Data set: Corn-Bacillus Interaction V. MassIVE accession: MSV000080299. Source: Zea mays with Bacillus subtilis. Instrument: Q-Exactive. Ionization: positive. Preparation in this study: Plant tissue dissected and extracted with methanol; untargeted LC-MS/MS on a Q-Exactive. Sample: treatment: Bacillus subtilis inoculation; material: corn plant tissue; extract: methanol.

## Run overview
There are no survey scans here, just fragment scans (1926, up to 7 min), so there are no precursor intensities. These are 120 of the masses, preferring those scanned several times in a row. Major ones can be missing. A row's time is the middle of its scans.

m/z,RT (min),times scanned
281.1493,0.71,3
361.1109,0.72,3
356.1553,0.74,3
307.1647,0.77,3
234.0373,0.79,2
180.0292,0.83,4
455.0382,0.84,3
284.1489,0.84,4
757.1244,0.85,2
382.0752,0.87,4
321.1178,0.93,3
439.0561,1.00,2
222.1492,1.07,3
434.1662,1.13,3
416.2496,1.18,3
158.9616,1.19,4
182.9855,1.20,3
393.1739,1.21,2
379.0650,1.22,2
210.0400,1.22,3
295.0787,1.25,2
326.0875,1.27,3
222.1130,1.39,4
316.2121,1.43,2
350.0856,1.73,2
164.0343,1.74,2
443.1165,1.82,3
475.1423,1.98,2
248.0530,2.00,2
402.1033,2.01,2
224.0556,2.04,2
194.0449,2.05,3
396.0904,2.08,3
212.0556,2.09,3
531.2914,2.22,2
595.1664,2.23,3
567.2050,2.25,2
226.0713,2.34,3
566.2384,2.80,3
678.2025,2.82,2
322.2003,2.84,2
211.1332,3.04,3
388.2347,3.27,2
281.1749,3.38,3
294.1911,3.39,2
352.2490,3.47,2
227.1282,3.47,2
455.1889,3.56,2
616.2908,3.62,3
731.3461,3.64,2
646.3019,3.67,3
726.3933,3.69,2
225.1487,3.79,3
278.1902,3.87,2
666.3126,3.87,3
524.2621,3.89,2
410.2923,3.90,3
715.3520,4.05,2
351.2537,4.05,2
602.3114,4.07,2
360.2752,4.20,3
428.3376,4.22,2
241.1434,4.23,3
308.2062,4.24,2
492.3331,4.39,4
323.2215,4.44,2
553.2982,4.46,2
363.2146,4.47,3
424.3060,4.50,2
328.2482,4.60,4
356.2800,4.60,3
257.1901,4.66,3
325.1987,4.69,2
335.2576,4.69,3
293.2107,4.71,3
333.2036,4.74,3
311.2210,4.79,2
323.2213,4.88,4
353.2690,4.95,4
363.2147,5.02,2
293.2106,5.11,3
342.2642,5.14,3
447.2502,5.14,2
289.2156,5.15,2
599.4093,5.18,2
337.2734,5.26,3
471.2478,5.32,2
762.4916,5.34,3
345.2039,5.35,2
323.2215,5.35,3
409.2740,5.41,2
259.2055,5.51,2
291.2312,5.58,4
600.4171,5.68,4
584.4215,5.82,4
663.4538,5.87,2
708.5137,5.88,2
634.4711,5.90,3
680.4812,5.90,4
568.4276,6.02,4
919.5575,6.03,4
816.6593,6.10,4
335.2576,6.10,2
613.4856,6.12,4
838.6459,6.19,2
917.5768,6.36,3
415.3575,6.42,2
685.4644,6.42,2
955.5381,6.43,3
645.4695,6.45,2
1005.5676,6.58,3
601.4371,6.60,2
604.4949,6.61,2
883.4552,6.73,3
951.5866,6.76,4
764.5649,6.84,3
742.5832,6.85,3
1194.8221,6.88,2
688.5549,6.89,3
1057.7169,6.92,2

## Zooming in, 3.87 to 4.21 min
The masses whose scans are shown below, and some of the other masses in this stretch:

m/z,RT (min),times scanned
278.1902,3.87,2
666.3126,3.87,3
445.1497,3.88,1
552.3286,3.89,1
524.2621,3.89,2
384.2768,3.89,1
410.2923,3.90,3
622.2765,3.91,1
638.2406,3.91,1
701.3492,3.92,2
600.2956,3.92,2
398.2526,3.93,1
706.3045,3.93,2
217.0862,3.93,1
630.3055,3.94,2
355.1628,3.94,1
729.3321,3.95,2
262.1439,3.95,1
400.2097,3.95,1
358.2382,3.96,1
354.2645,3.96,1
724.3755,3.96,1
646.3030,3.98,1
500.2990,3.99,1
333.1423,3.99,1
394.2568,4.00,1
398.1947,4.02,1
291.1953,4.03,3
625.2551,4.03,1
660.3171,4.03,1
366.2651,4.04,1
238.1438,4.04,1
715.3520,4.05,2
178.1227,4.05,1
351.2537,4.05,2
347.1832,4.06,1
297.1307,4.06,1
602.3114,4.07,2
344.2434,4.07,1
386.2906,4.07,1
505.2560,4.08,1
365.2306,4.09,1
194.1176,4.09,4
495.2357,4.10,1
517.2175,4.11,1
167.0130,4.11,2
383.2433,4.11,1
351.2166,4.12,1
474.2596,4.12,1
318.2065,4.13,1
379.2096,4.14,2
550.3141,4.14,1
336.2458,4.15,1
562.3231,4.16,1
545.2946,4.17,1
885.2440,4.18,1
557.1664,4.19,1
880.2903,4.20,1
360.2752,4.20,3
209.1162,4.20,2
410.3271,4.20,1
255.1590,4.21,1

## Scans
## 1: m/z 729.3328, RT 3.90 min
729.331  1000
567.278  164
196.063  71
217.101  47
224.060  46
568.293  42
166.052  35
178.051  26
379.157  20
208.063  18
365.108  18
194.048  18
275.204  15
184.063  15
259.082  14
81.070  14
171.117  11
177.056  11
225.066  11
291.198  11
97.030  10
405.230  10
Neutral losses: C6H10O5 to 567.278. Likely formula C33H54O16 ([M+Na]+, ion C33H54NaO16+). This scan alone may not settle the call.

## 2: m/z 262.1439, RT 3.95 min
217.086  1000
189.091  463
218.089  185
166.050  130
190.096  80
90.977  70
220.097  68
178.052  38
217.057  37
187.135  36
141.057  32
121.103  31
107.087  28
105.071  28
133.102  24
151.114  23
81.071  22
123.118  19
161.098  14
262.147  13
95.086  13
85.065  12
Neutral losses: C2H7N to 217.086. Fragments: 217.086 C13H13O3+, 189.091 C12H13O2+. Likely formula C15H19NO3 ([M+H]+, ion C15H20NO3+).
Chance of each structure for C15H19NO3 [M+H]+:
- CCc1c(C)c2ccc(O)c(CN(C)C)c2oc1=O: 0.19
- Cc1c(C)c2cc(CN(C)C)c(O)c(C)c2oc1=O: 0.13
- CCc1cc(=O)oc2cc(C)c(CN(C)C)c(O)c12: 0.04
- CCc1cc(=O)oc2c(C)c(O)c(CN(C)C)cc12: 0.03
- other: 0.61

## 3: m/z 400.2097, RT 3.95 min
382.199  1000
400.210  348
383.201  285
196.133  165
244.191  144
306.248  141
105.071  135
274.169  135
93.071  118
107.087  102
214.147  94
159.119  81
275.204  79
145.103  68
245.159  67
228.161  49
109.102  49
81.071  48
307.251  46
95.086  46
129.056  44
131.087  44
Neutral losses: H2O to 382.199. Assigned product ions: 382.199 C21H29NNaO4+, 244.191 C13H26NO3+, 196.133 C11H18NO2+, 93.071 C7H9+. Tentative composition C21H31NNaO5+.

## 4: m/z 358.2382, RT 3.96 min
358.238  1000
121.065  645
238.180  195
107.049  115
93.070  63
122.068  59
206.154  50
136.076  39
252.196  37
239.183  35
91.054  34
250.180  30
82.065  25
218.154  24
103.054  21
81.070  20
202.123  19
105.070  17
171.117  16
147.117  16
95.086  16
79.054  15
Peaks explained: 238.180 C14H24NO2+, 206.154 C13H20NO+, 136.076 C8H10NO+, 121.065 C8H9O+, 107.049 C7H7O+, 93.070 C7H9+. Tentative composition C22H32NO3+.

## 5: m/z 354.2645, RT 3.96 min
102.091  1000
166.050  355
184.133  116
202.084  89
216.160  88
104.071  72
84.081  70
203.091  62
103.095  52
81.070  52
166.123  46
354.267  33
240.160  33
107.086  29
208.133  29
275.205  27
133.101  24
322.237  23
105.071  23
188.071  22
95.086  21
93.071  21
Tentative composition C20H36NO4+. This spectrum alone may not be enough to confirm it.

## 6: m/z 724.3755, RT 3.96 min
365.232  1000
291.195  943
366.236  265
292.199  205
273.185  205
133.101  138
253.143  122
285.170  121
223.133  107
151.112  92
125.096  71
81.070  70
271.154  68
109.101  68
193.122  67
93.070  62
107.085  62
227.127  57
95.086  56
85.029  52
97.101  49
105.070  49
Comes out with scan 1, and the two masses fit one molecule, C33H54O16, as [M+Na]+ there and [M+NH4]+ here. That would make the ion C33H58NO16+.

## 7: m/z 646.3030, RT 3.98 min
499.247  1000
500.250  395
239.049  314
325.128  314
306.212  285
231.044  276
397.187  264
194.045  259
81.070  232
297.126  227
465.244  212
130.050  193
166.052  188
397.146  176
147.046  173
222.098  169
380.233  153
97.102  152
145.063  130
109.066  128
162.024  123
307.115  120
Low-mass fragments fit 130.050 C5H8NO3+, 81.070 C6H9+.

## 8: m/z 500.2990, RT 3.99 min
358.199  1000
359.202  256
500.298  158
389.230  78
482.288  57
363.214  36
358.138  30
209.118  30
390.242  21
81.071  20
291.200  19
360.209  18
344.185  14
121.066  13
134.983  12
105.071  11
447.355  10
Peaks explained: 482.288 C27H41NNaO5+, 389.230 C21H34NaO5+, 358.199 C19H29NNaO4+. Tentative composition C27H43NNaO6+.

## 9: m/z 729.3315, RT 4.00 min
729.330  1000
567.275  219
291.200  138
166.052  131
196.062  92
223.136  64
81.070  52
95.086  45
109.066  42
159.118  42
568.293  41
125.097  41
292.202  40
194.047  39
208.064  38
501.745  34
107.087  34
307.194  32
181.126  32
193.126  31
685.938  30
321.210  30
Tentative composition C33H54NaO16+. This scan alone may not settle the call.

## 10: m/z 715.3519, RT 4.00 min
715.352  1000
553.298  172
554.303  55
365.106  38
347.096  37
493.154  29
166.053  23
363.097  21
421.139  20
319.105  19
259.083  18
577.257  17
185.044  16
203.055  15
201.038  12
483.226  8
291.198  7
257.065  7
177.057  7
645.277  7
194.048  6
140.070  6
Neutral losses: C6H10O5 to 553.298. Likely formula C33H56O15 ([M+Na]+, ion C33H56NaO15+). This scan alone may not settle the call.

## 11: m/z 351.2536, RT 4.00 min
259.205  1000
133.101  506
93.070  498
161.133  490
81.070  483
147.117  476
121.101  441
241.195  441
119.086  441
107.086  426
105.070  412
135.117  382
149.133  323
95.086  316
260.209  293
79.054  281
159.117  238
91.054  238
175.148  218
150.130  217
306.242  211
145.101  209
Formula candidates: C21H35O4+, score 0.74. If C21H35O4+: peaks explained: 259.205 C18H27O+, 161.133 C12H17+, 93.070 C7H9+. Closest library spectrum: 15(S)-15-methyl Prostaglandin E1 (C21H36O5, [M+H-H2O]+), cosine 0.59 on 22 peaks; too weak to name it.

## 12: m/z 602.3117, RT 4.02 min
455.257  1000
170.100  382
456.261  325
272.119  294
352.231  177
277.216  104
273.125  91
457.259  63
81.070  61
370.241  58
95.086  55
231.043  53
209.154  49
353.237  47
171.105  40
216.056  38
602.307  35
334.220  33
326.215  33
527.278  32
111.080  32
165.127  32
Tentative composition C28H48N3O9S+. Class: Carboxylic acids and derivatives. This ion alone may not settle the call.

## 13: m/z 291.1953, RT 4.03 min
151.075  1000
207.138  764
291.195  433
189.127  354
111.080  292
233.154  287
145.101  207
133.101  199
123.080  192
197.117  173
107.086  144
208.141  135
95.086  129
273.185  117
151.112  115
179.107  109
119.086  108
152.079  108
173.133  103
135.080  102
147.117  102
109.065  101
Fragments: 207.138 C13H19O2+, 189.127 C13H17O+, 151.075 C9H11O2+. The ion is C18H27O3+.

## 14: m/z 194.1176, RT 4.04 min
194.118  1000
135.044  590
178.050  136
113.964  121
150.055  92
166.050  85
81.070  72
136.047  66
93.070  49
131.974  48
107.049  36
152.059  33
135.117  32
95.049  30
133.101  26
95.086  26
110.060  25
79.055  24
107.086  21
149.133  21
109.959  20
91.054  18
Neutral losses: C3H9N to 135.044. Fragment formulas: 150.055 C8H8NO2+, 135.044 C8H7O2+. Likely formula C11H15NO2 ([M+H]+, ion C11H16NO2+).

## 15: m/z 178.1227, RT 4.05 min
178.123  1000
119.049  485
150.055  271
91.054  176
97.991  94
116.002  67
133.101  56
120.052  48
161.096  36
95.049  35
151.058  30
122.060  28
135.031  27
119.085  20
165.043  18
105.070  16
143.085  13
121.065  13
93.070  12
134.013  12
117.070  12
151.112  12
Peaks explained: 161.096 C11H13O+, 119.049 C8H7O+, 95.049 C6H7O+, 91.054 C7H7+. The ion is C11H16NO+.

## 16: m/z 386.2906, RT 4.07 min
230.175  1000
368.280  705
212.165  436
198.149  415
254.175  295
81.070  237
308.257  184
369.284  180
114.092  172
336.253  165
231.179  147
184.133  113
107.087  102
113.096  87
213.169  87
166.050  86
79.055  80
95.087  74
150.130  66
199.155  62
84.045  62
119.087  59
Assigned product ions: 368.280 C21H38NO4+, 230.175 C12H24NO3+. Tentative composition C21H40NO5+.

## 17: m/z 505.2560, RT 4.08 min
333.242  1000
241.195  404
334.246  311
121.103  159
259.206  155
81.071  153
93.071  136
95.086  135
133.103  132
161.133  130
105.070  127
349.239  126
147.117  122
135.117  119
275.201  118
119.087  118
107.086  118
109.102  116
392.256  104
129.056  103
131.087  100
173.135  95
Fragments: 333.242 C21H33O3+, 259.206 C18H27O+, 241.195 C18H25+. Probably LPG 18:4, C24H41O9P, as [M+H]+.

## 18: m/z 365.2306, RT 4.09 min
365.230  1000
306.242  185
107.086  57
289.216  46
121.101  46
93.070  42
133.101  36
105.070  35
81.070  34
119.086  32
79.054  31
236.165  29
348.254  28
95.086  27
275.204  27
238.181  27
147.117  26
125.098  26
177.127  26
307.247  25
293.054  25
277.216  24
Tentative composition C21H33O5+. This scan alone may not settle the call.

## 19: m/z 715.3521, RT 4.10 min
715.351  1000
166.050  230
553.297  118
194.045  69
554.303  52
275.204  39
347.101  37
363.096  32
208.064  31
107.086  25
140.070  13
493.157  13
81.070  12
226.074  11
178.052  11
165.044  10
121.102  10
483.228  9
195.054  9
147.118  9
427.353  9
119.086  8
Neutral losses: C6H10O5 to 553.297. Tentative composition C33H56NaO15+. This scan alone may not settle the call.

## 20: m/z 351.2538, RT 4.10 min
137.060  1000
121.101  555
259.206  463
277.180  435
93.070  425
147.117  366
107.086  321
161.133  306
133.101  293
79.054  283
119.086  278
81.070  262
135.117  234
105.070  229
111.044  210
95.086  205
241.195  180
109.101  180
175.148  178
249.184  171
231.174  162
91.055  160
Fragments: 277.180 C17H25O3+, 259.206 C18H27O+, 147.117 C11H15+, 137.060 C8H9O2+, 107.086 C8H11+, 93.070 C7H9+. Tentatively the lipid MG 18:4 (C21H34O4, [M+H]+).

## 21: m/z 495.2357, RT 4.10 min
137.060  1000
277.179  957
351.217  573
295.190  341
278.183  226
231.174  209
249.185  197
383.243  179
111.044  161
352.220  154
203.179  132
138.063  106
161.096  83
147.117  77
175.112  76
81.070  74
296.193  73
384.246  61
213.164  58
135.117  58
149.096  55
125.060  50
Low-mass fragments fit 147.117 C11H15+, 135.117 C10H15+, 81.070 C6H9+.

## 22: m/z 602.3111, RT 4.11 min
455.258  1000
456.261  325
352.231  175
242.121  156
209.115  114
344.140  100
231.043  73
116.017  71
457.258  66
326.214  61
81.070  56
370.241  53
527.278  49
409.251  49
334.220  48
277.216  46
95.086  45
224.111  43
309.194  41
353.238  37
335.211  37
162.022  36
Tentative composition C28H48N3O9S+. This ion alone may not settle the call.

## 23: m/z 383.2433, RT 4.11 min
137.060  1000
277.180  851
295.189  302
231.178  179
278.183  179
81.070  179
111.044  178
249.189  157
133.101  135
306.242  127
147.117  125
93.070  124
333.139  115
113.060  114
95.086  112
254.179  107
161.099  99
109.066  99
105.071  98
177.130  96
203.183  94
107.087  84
Likely formula C21H34O6 ([M+H]+, ion C21H35O6+). This scan alone may not settle the call.

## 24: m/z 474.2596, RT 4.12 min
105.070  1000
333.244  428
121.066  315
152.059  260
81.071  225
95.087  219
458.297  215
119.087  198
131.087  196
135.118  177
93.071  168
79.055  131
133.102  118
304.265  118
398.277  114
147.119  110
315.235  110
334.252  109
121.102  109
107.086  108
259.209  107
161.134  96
Fragment formulas: 333.244 C21H33O3+, 105.070 C8H9+, 81.071 C6H9+. Tentatively the lipid LPE 18:4 (C23H40NO7P, [M+H]+).

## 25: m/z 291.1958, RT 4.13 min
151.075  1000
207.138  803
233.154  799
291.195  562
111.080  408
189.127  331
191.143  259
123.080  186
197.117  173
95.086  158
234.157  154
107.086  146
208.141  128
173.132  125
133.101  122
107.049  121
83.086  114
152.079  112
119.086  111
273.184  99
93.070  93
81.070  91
Assigned ions: 233.154 C15H21O2+, 207.138 C13H19O2+, 191.143 C13H19O+, 189.127 C13H17O+, 151.075 C9H11O2+, 111.080 C7H11O+. The ion is C18H27O3+.

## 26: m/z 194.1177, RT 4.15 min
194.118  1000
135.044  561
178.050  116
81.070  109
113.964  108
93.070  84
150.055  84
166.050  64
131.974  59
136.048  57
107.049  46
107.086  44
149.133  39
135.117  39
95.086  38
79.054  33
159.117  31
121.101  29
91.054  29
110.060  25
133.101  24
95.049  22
Neutral losses: C3H9N to 135.044. Likely formula C11H15NO2 ([M+H]+, ion C11H16NO2+).

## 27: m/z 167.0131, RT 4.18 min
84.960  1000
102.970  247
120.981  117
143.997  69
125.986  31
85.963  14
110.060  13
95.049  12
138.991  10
Likely inorganic or metal-containing ion.

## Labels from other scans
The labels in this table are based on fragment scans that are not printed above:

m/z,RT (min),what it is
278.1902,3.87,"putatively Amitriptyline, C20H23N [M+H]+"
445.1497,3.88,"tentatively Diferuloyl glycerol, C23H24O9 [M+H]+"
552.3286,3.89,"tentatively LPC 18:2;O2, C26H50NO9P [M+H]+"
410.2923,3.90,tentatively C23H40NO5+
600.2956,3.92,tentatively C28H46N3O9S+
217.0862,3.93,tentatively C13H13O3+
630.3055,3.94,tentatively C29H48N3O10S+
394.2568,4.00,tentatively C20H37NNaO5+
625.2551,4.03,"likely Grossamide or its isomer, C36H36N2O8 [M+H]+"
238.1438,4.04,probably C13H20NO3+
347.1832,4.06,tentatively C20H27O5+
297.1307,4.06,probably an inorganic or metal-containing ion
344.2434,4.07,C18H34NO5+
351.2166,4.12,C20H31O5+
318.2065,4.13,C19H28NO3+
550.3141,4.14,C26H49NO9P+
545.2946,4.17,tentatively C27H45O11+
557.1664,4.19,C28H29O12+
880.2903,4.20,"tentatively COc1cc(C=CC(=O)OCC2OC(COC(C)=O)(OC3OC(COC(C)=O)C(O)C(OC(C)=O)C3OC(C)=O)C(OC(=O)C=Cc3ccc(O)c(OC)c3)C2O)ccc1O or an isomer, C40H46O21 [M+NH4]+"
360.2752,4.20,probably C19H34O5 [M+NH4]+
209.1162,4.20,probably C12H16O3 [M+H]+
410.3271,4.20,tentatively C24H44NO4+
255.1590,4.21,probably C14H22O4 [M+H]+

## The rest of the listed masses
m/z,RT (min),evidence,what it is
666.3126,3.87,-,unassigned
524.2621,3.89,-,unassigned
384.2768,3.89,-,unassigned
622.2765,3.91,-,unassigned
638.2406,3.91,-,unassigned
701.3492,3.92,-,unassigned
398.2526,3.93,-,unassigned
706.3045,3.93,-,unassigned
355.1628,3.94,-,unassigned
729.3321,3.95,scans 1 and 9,probably C33H54O16 [M+Na]+
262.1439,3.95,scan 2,probably C15H19NO3 [M+H]+
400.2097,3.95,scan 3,tentatively C21H31NNaO5+
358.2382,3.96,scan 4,tentatively C22H32NO3+
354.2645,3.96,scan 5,tentatively C20H36NO4+
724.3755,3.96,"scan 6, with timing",probably [M+NH4]+ of the molecule that gives 729.3321 (C33H54O16)
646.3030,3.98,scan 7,unassigned
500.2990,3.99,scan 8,tentatively C27H43NNaO6+
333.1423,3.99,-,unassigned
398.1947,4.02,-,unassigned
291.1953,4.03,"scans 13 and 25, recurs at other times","C18H27O3+ (perhaps background, or a peak's tail)"
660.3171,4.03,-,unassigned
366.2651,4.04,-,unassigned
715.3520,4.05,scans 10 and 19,probably C33H56O15 [M+Na]+
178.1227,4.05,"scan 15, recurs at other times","C11H16NO+ (perhaps background, or a peak's tail)"
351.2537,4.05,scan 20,"tentatively MG 18:4, C21H34O4 [M+H]+"
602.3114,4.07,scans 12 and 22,tentatively C28H48N3O9S+
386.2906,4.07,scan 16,tentatively C21H40NO5+
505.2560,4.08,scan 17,"likely LPG 18:4, C24H41O9P [M+H]+"
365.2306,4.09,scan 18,tentatively C21H33O5+
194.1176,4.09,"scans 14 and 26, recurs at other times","probably C11H15NO2 [M+H]+ (perhaps background, or a peak's tail)"
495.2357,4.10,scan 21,unassigned
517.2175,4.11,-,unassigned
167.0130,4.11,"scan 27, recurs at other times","probably an inorganic or metal-containing ion (perhaps background, or a peak's tail)"
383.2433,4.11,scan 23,probably C21H34O6 [M+H]+
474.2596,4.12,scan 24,"tentatively LPE 18:4, C23H40NO7P [M+H]+"
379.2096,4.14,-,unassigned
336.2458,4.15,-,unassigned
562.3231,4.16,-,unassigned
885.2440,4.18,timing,probably [M+Na]+ of the molecule that gives 880.2903 (C40H46O21)

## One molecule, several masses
- At 3.95 min, 2 masses probably come from one molecule, C33H54O16: 729.3321 [M+Na]+ and 724.3755 [M+NH4]+.
- At 4.20 min, 2 masses probably come from one molecule, tentatively COc1cc(C=CC(=O)OCC2OC(COC(C)=O)(OC3OC(COC(C)=O)C(O)C(OC(C)=O)C3OC(C)=O)C(OC(=O)C=Cc3ccc(O)c(OC)c3)C2O)ccc1O or an isomer (C40H46O21): 880.2903 [M+NH4]+ and 885.2440 [M+Na]+.